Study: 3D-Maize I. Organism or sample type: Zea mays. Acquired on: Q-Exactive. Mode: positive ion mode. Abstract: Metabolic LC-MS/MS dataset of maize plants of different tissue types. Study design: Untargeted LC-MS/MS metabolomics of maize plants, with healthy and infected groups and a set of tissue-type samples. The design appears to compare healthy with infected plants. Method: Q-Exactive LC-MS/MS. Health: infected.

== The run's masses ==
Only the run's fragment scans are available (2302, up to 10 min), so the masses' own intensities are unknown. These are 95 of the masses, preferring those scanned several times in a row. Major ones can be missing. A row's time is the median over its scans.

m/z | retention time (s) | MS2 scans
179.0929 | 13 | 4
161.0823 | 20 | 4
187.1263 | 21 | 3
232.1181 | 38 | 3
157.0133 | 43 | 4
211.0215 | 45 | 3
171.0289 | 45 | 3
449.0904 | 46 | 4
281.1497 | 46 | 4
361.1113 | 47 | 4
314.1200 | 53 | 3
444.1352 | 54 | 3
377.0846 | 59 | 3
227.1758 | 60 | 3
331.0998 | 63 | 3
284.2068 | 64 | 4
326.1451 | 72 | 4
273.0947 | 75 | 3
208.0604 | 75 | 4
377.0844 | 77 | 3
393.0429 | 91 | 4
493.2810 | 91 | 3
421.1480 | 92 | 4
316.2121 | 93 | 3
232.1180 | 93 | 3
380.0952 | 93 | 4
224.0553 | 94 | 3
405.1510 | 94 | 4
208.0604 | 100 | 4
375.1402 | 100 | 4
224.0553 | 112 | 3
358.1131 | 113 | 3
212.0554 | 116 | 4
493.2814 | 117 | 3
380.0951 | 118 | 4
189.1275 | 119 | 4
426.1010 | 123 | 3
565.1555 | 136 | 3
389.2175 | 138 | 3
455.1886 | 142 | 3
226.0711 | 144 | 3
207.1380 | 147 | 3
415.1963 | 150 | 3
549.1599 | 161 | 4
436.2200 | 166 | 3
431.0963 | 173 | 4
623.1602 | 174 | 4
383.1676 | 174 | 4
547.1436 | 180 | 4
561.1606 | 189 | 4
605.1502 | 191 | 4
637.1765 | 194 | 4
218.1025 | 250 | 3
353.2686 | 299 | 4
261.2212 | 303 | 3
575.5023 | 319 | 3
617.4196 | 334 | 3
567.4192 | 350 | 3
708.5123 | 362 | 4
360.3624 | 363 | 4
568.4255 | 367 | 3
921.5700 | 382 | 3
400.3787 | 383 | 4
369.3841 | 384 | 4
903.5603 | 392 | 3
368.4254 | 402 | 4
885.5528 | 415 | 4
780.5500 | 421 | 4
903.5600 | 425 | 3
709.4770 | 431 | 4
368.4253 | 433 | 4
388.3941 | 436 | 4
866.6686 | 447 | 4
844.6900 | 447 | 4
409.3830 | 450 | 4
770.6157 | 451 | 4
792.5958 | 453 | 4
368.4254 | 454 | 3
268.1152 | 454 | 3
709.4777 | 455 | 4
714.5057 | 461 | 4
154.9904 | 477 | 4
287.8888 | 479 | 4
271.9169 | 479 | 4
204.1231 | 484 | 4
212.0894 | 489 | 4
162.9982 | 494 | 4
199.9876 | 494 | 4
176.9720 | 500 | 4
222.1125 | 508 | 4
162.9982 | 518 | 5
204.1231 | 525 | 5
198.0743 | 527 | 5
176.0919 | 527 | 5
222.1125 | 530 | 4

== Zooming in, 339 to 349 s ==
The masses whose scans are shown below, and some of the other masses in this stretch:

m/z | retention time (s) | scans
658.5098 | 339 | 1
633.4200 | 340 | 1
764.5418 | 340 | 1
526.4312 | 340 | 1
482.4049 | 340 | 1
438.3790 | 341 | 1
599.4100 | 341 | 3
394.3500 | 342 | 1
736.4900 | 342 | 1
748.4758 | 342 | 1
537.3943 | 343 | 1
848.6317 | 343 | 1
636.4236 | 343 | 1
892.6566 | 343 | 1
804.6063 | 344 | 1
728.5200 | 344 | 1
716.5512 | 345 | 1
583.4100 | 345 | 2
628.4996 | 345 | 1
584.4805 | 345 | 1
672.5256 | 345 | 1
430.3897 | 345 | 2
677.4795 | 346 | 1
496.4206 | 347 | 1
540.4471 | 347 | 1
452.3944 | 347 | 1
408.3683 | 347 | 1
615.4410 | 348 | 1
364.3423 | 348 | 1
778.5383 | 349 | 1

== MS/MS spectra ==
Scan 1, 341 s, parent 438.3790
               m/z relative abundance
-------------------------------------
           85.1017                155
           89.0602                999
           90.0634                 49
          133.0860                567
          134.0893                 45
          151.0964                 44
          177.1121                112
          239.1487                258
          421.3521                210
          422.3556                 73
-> C23H52NO6+; most likely C23H48O6 as [M+NH4]+. No structure assigned. Confidence 0.99. Class: Organooxygen compounds.
Peaks:
  85.1017: C6H13+
  151.0964: C6H15O4+
  239.1487: C10H23O6+
  421.3521: C23H49O6+ (NH3 lost)

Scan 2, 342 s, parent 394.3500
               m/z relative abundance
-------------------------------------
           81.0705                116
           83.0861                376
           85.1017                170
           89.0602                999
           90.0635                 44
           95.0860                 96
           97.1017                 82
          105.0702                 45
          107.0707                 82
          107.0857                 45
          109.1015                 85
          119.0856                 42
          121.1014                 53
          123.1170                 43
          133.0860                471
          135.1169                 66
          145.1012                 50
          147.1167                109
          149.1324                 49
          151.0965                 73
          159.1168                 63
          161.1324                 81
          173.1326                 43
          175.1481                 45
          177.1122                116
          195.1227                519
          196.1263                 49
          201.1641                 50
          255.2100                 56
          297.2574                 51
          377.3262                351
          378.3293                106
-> Fragments with one fitting formula: 161.1324 C12H17+, 159.1168 C12H15+, 147.1167 C11H15+, 135.1169 C10H15+, 121.1014 C9H13+, 109.1015 C8H13+, 107.0707 C4H11O3+, 97.1017 C7H13+, 95.0860 C7H11+, 89.0602 C4H9O2+, 85.1017 C6H13+, 83.0861 C6H11+, 81.0705 C6H9+. Often a marker: 89.0602 (polyethylene glycol unit); isomers are possible.

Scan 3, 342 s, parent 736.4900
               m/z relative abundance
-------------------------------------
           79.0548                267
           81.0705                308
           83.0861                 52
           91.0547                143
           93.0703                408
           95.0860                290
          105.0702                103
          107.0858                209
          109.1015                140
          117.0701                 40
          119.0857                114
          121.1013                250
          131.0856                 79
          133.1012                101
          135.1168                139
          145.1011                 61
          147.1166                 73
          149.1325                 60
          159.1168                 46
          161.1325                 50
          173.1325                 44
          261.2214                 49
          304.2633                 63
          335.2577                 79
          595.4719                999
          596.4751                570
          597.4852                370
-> Lipid: PE 36:6 (C41H70NO8P, [M+H]+).
Peaks:
  79.0548: C6H7+
  81.0705: C6H9+
  83.0861: C6H11+
  91.0547: C7H7+
  93.0703: C7H9+
  95.0860: C7H11+
  105.0702: C8H9+
  107.0858: C8H11+
  109.1015: C8H13+
  117.0701: C9H9+
  119.0857: C9H11+
  121.1013: C9H13+
  131.0856: C10H11+
  133.1012: C10H13+
  135.1168: C10H15+
  145.1011: C11H13+
  147.1166: C11H15+
  149.1325: C11H17+
  159.1168: C12H15+
  161.1325: C12H17+
  173.1325: C13H17+
  261.2214: C18H29O+
  304.2633: C20H34NO+
  335.2577: C21H35O3+

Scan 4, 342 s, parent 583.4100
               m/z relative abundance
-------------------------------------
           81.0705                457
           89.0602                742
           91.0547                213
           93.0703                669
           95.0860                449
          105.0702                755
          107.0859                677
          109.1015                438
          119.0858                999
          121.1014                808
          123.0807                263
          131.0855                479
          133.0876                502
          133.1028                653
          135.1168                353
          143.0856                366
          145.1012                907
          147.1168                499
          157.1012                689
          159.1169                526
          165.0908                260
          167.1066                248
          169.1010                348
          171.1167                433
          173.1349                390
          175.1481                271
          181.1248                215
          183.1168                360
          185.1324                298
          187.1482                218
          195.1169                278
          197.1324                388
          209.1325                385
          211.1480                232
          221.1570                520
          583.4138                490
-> Fragments with one fitting formula: 171.1167 C13H15+, 169.1010 C13H13+, 159.1169 C12H15+, 157.1012 C12H13+, 147.1168 C11H15+, 145.1012 C11H13+, 143.0856 C11H11+, 135.1168 C10H15+, 131.0855 C10H11+, 123.0807 C8H11O+, 121.1014 C9H13+, 119.0858 C9H11+, 109.1015 C8H13+, 107.0859 C8H11+, 105.0702 C8H9+, 95.0860 C7H11+, 93.0703 C7H9+, 91.0547 C7H7+, 89.0602 C4H9O2+, 81.0705 C6H9+. Often a marker: 91.0547 (benzyl or tropylium), 89.0602 (polyethylene glycol unit); isomers are possible. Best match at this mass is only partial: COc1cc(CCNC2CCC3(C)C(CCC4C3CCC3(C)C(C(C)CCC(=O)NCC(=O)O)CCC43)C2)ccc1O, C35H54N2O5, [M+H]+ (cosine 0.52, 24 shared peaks).

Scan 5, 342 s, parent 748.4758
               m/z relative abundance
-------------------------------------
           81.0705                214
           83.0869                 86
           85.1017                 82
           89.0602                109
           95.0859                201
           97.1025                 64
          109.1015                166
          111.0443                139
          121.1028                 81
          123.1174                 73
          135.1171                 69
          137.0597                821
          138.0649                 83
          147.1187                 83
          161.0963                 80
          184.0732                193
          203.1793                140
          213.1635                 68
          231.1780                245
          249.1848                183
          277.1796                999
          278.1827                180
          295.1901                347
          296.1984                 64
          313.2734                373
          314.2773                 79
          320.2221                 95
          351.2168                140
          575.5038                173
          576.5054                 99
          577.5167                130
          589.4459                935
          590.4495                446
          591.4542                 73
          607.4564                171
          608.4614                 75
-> Neutral losses: C2H8NO4P to 607.4564. Fragments with one fitting formula: 135.1171 C10H15+, 123.1174 C9H15+, 111.0443 C6H7O2+, 109.1015 C8H13+, 95.0859 C7H11+, 89.0602 C4H9O2+, 85.1017 C6H13+, 81.0705 C6H9+.

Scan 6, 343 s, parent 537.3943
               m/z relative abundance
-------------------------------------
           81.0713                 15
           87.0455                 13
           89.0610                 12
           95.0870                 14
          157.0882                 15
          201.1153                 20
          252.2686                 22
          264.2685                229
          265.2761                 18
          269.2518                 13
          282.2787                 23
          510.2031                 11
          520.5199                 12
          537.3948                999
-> Best ion formula, uncertain: C35H53O4+. This scan alone may not settle the call.

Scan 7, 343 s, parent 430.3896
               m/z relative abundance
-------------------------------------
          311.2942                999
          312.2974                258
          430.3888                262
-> [M]+ of C25H52NO4; a weak lead is bis(2-hydroxyethyl)-methyl-(2-octadecanoyloxyethyl)azanium, CCCCCCCCCCCCCCCCCC(=O)OCC[N+](C)(CCO)CCO or something close to it. Confidence 0.62.
Peaks:
  311.2942: C20H39O2+
  430.3888: precursor

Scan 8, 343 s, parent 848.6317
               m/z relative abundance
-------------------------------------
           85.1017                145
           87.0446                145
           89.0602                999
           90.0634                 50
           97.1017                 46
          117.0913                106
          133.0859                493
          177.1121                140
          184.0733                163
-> C42H90NO15+; most likely C42H86O15 as [M+NH4]+. No structure assigned. This scan alone may not settle the call. Confidence 0.74.
Chance of each structure for C42H86O15 [M+NH4]+:
  CCCCCCCCCCCCCCOCCOCCOCCOCCOCCOCCOCCOCCOCCOCCOCCOCCOCCOCCO: 0.34
  none of these: 0.66
Peaks:
  85.1017: C6H13+
  87.0446: C4H7O2+
  89.0602: C4H9O2+
  97.1017: C7H13+
  117.0913: C6H13O2+
  133.0859: C6H13O3+
  177.1121: C8H17O4+

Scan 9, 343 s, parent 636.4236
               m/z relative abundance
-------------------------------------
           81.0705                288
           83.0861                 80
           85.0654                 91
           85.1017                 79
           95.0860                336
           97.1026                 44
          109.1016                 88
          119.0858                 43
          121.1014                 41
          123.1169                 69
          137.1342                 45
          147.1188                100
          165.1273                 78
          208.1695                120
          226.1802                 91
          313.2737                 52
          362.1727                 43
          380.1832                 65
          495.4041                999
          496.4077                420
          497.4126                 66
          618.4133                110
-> A weak lead: PE 27:1;O, C32H62NO9P, [M+H]+. Confidence 0.70.
Peaks:
  81.0705: C6H9+
  83.0861: C6H11+
  85.0654: C5H9O+
  85.1017: C6H13+
  95.0860: C7H11+
  109.1016: C8H13+
  119.0858: C9H11+
  121.1014: C9H13+
  123.1169: C9H15+
  165.1273: C11H17O+
  208.1695: C13H22NO+
  226.1802: C13H24NO2+
  313.2737: C19H37O3+
  362.1727: C16H29NO6P+
  380.1832: C16H31NO7P+
  495.4041: C30H55O5+
  618.4133: C32H61NO8P+ (H2O lost)

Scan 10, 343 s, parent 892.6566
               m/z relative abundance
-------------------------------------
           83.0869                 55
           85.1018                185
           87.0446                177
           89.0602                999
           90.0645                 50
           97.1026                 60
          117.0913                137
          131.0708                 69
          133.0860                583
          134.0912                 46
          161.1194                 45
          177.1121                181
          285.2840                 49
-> [M+NH4]+ of C44H90O16; a weak lead is CCCCCCCCCCCCCCOCCOCCOCCOCCOCCOCCOCCOCCOCCOCCOCCOCCOCCOCCOCCO or something close to it. Confidence 0.52.
Chance of each structure for C44H90O16 [M+NH4]+:
  CCCCCCCCCCCCCCOCCOCCOCCOCCOCCOCCOCCOCCOCCOCCOCCOCCOCCOCCOCCO: 0.33
  none of these: 0.67
Peaks:
  85.1018: C6H13+
  87.0446: C4H7O2+
  89.0602: C4H9O2+
  117.0913: C6H13O2+
  131.0708: C6H11O3+
  133.0860: C6H13O3+
  177.1121: C8H17O4+

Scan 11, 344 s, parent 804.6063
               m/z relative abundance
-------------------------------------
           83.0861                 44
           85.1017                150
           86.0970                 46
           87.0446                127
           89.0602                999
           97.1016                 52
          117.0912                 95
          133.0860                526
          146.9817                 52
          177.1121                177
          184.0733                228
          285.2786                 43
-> C40H86NO14+; most likely C40H82O14 as [M+NH4]+. No structure assigned. Confidence 0.91. Class: Organooxygen compounds.
Chance of each structure for C40H82O14 [M+NH4]+:
  CCCCCCCCCCCCCCOCCOCCOCCOCCOCCOCCOCCOCCOCCOCCOCCOCCOCCO: 0.49
  none of these: 0.51
Peaks:
  83.0861: C6H11+
  85.1017: C6H13+
  87.0446: C4H7O2+
  89.0602: C4H9O2+
  97.1016: C7H13+
  117.0912: C6H13O2+
  133.0860: C6H13O3+
  177.1121: C8H17O4+
  285.2786: C18H37O2+

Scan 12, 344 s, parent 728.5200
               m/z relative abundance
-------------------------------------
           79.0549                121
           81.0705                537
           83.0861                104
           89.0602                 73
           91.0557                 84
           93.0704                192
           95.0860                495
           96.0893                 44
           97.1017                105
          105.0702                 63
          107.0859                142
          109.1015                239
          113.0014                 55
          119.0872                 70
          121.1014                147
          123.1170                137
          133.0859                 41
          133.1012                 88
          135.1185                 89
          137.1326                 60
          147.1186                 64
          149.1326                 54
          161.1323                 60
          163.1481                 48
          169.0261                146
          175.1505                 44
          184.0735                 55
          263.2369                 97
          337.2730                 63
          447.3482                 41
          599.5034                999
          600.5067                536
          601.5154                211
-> [M+NH4]+ of C40H71O8P; probably CCCCCC=CCC=CCCCCCCCC(=O)OCC(COP(=O)(O)OC)OC(=O)CCCCCCCC=CCC=CCCCCC or a near isomer. Confidence 0.72.
Peaks:
  79.0549: C6H7+
  81.0705: C6H9+
  83.0861: C6H11+
  93.0704: C7H9+
  95.0860: C7H11+
  97.1017: C7H13+
  105.0702: C8H9+
  107.0859: C8H11+
  109.1015: C8H13+
  121.1014: C9H13+
  123.1170: C9H15+
  133.1012: C10H13+
  137.1326: C10H17+
  149.1326: C11H17+
  161.1323: C12H17+
  163.1481: C12H19+
  169.0261: C4H10O5P+
  184.0735: C5H15NO4P+
  263.2369: C18H31O+
  337.2730: C21H37O3+
  447.3482: C28H47O4+
  599.5034: C39H67O4+

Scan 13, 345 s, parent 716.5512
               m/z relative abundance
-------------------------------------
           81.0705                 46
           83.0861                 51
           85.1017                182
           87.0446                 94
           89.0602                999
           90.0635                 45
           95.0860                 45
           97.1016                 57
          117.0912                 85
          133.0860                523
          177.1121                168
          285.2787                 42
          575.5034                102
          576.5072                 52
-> [M+NH4]+ of C36H74O12; a weak lead is CCCCCCCCCCCCCCOCCOCCOCCOCCOCCOCCOCCOCCOCCOCCOCCO or something close to it. Confidence 0.68.
Peaks:
  81.0705: C6H9+
  83.0861: C6H11+
  85.1017: C6H13+
  87.0446: C4H7O2+
  89.0602: C4H9O2+
  95.0860: C7H11+
  97.1016: C7H13+
  117.0912: C6H13O2+
  133.0860: C6H13O3+
  177.1121: C8H17O4+
  285.2787: C18H37O2+

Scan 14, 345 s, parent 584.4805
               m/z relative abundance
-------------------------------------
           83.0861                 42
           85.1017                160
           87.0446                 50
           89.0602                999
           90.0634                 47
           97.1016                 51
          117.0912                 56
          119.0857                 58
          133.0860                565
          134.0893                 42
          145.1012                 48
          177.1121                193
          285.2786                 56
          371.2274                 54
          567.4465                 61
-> Fragments with one fitting formula: 119.0857 C9H11+, 117.0912 C6H13O2+, 97.1016 C7H13+, 89.0602 C4H9O2+, 87.0446 C4H7O2+, 85.1017 C6H13+. Often a marker: 89.0602 (polyethylene glycol unit); isomers are possible.

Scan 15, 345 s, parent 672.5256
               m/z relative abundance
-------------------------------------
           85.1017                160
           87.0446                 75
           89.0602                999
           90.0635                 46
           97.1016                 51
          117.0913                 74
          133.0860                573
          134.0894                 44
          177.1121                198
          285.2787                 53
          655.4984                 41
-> C34H74NO11+; most likely C34H70O11 as [M+NH4]+. No structure assigned. Confidence 0.98. Class: Organooxygen compounds.
Chance of each structure for C34H70O11 [M+NH4]+:
  CCCCCCCCCCCCCCOCCOCCOCCOCCOCCOCCOCCOCCOCCOCCO: 0.50
  none of these: 0.50
Peaks:
  85.1017: C6H13+
  87.0446: C4H7O2+
  89.0602: C4H9O2+
  97.1016: C7H13+
  117.0913: C6H13O2+
  133.0860: C6H13O3+
  177.1121: C8H17O4+
  285.2787: C18H37O2+
  655.4984: C34H71O11+ (NH3 lost)

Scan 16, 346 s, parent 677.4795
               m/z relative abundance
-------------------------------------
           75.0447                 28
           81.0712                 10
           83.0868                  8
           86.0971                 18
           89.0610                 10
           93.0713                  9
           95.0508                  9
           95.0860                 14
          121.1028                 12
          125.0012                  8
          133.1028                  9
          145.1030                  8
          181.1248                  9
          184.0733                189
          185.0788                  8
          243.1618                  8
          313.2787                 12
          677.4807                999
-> Elutes with scan 15, and together they fit one molecule, C34H70O11, as [M+NH4]+ there and [M+Na]+ here. Without that clue: Fragments with one fitting formula: 95.0860 C7H11+, 86.0971 C5H12N+, 75.0447 C3H7O2+.

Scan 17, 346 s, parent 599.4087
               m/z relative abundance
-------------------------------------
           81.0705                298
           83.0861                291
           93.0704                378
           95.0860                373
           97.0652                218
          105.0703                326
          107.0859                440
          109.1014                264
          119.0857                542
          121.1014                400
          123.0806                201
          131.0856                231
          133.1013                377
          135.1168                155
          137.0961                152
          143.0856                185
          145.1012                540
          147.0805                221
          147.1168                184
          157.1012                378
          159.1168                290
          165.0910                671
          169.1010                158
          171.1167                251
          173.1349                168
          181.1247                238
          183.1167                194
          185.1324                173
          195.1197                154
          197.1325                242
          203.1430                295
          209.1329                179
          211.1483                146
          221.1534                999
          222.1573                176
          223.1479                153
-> Best ion formula, uncertain: C40H55O4+. Confidence 0.81.
Peaks:
  81.0705: C6H9+
  83.0861: C6H11+
  93.0704: C7H9+
  95.0860: C7H11+
  97.0652: C6H9O+
  105.0703: C8H9+
  107.0859: C8H11+
  109.1014: C8H13+
  119.0857: C9H11+
  121.1014: C9H13+
  123.0806: C8H11O+
  131.0856: C10H11+
  133.1013: C10H13+
  135.1168: C10H15+
  137.0961: C9H13O+
  143.0856: C11H11+
  145.1012: C11H13+
  147.0805: C10H11O+
  147.1168: C11H15+
  157.1012: C12H13+
  159.1168: C12H15+
  165.0910: C10H13O2+
  169.1010: C13H13+
  171.1167: C13H15+
  183.1167: C14H15+
  185.1324: C14H17+
  197.1325: C15H17+
  203.1430: C14H19O+
  209.1329: C16H17+
  211.1483: C16H19+
  221.1534: C14H21O2+
  223.1479: C17H19+

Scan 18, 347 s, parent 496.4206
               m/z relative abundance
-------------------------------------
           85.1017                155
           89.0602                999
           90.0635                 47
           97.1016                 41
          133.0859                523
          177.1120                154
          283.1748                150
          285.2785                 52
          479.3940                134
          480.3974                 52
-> [M+NH4]+ of C26H54O7; a weak lead is 3,6,9,12,15,18-Hexaoxadotriacontan-1-ol, CCCCCCCCCCCCCCOCCOCCOCCOCCOCCOCCO or something close to it. Confidence 0.59. Class: Organooxygen compounds.
Peaks:
  85.1017: C6H13+
  97.1016: C7H13+
  283.1748: C12H27O7+
  479.3940: C26H55O7+ (NH3 lost)

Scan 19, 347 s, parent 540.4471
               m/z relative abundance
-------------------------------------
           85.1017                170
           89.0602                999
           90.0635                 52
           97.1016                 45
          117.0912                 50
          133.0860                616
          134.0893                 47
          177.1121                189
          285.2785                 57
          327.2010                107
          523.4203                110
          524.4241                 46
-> [M+NH4]+ of C28H58O8; a weak lead is CCCCCCCCCCCCCCOCCOCCOCCOCCOCCOCCOCCO or something close to it. Confidence 0.53. Class: Organooxygen compounds.
Peaks:
  85.1017: C6H13+
  97.1016: C7H13+
  117.0912: C6H13O2+
  285.2785: C18H37O2+
  327.2010: C14H31O8+
  523.4203: C28H59O8+ (NH3 lost)

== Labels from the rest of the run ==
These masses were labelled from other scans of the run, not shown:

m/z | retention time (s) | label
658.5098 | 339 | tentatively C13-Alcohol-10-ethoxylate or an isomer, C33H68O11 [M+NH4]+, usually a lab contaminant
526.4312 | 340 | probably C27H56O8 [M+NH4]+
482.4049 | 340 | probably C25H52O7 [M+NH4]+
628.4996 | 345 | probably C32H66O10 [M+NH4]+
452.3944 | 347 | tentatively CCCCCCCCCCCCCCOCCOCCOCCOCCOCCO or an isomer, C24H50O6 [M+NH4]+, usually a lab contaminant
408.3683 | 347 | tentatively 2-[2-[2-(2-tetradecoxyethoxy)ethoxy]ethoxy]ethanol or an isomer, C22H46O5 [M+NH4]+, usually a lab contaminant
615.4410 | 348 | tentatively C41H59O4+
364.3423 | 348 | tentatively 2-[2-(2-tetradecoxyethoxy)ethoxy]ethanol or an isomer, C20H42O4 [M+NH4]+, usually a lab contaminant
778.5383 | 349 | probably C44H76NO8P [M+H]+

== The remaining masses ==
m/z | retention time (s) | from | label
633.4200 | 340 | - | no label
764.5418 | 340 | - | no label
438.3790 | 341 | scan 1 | probably C23H48O6 [M+NH4]+
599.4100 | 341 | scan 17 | tentatively C40H55O4+
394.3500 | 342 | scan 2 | no label
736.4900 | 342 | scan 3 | PE 36:6, C41H70NO8P [M+H]+
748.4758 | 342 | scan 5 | no label
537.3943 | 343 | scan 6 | tentatively C35H53O4+
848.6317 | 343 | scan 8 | probably C42H86O15 [M+NH4]+
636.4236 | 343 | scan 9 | tentatively PE 27:1;O, C32H62NO9P [M+H]+
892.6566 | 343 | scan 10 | tentatively CCCCCCCCCCCCCCOCCOCCOCCOCCOCCOCCOCCOCCOCCOCCOCCOCCOCCOCCOCCO or an isomer, C44H90O16 [M+NH4]+, usually a lab contaminant
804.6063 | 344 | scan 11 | probably C40H82O14 [M+NH4]+
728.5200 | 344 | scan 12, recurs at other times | likely CCCCCC=CCC=CCCCCCCCC(=O)OCC(COP(=O)(O)OC)OC(=O)CCCCCCCC=CCC=CCCCCC or an isomer, C40H71O8P [M+NH4]+ (perhaps background, or a peak's tail)
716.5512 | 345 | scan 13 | tentatively CCCCCCCCCCCCCCOCCOCCOCCOCCOCCOCCOCCOCCOCCOCCOCCO or an isomer, C36H74O12 [M+NH4]+, usually a lab contaminant
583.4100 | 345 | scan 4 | no label
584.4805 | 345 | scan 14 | no label
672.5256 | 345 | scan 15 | probably C34H70O11 [M+NH4]+
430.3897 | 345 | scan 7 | tentatively bis(2-hydroxyethyl)-methyl-(2-octadecanoyloxyethyl)azanium or an isomer, C25H52NO4 [M]+, usually a lab contaminant
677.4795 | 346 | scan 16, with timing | probably [M+Na]+ of the molecule that gives 672.5256 (C34H70O11)
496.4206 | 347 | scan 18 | tentatively 3,6,9,12,15,18-Hexaoxadotriacontan-1-ol or an isomer, C26H54O7 [M+NH4]+, usually a lab contaminant
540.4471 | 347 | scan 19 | tentatively CCCCCCCCCCCCCCOCCOCCOCCOCCOCCOCCOCCO or an isomer, C28H58O8 [M+NH4]+, usually a lab contaminant

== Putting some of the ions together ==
- At 345 s, 2 masses probably come from one molecule, C34H70O11: 672.5256 [M+NH4]+ and 677.4795 [M+Na]+.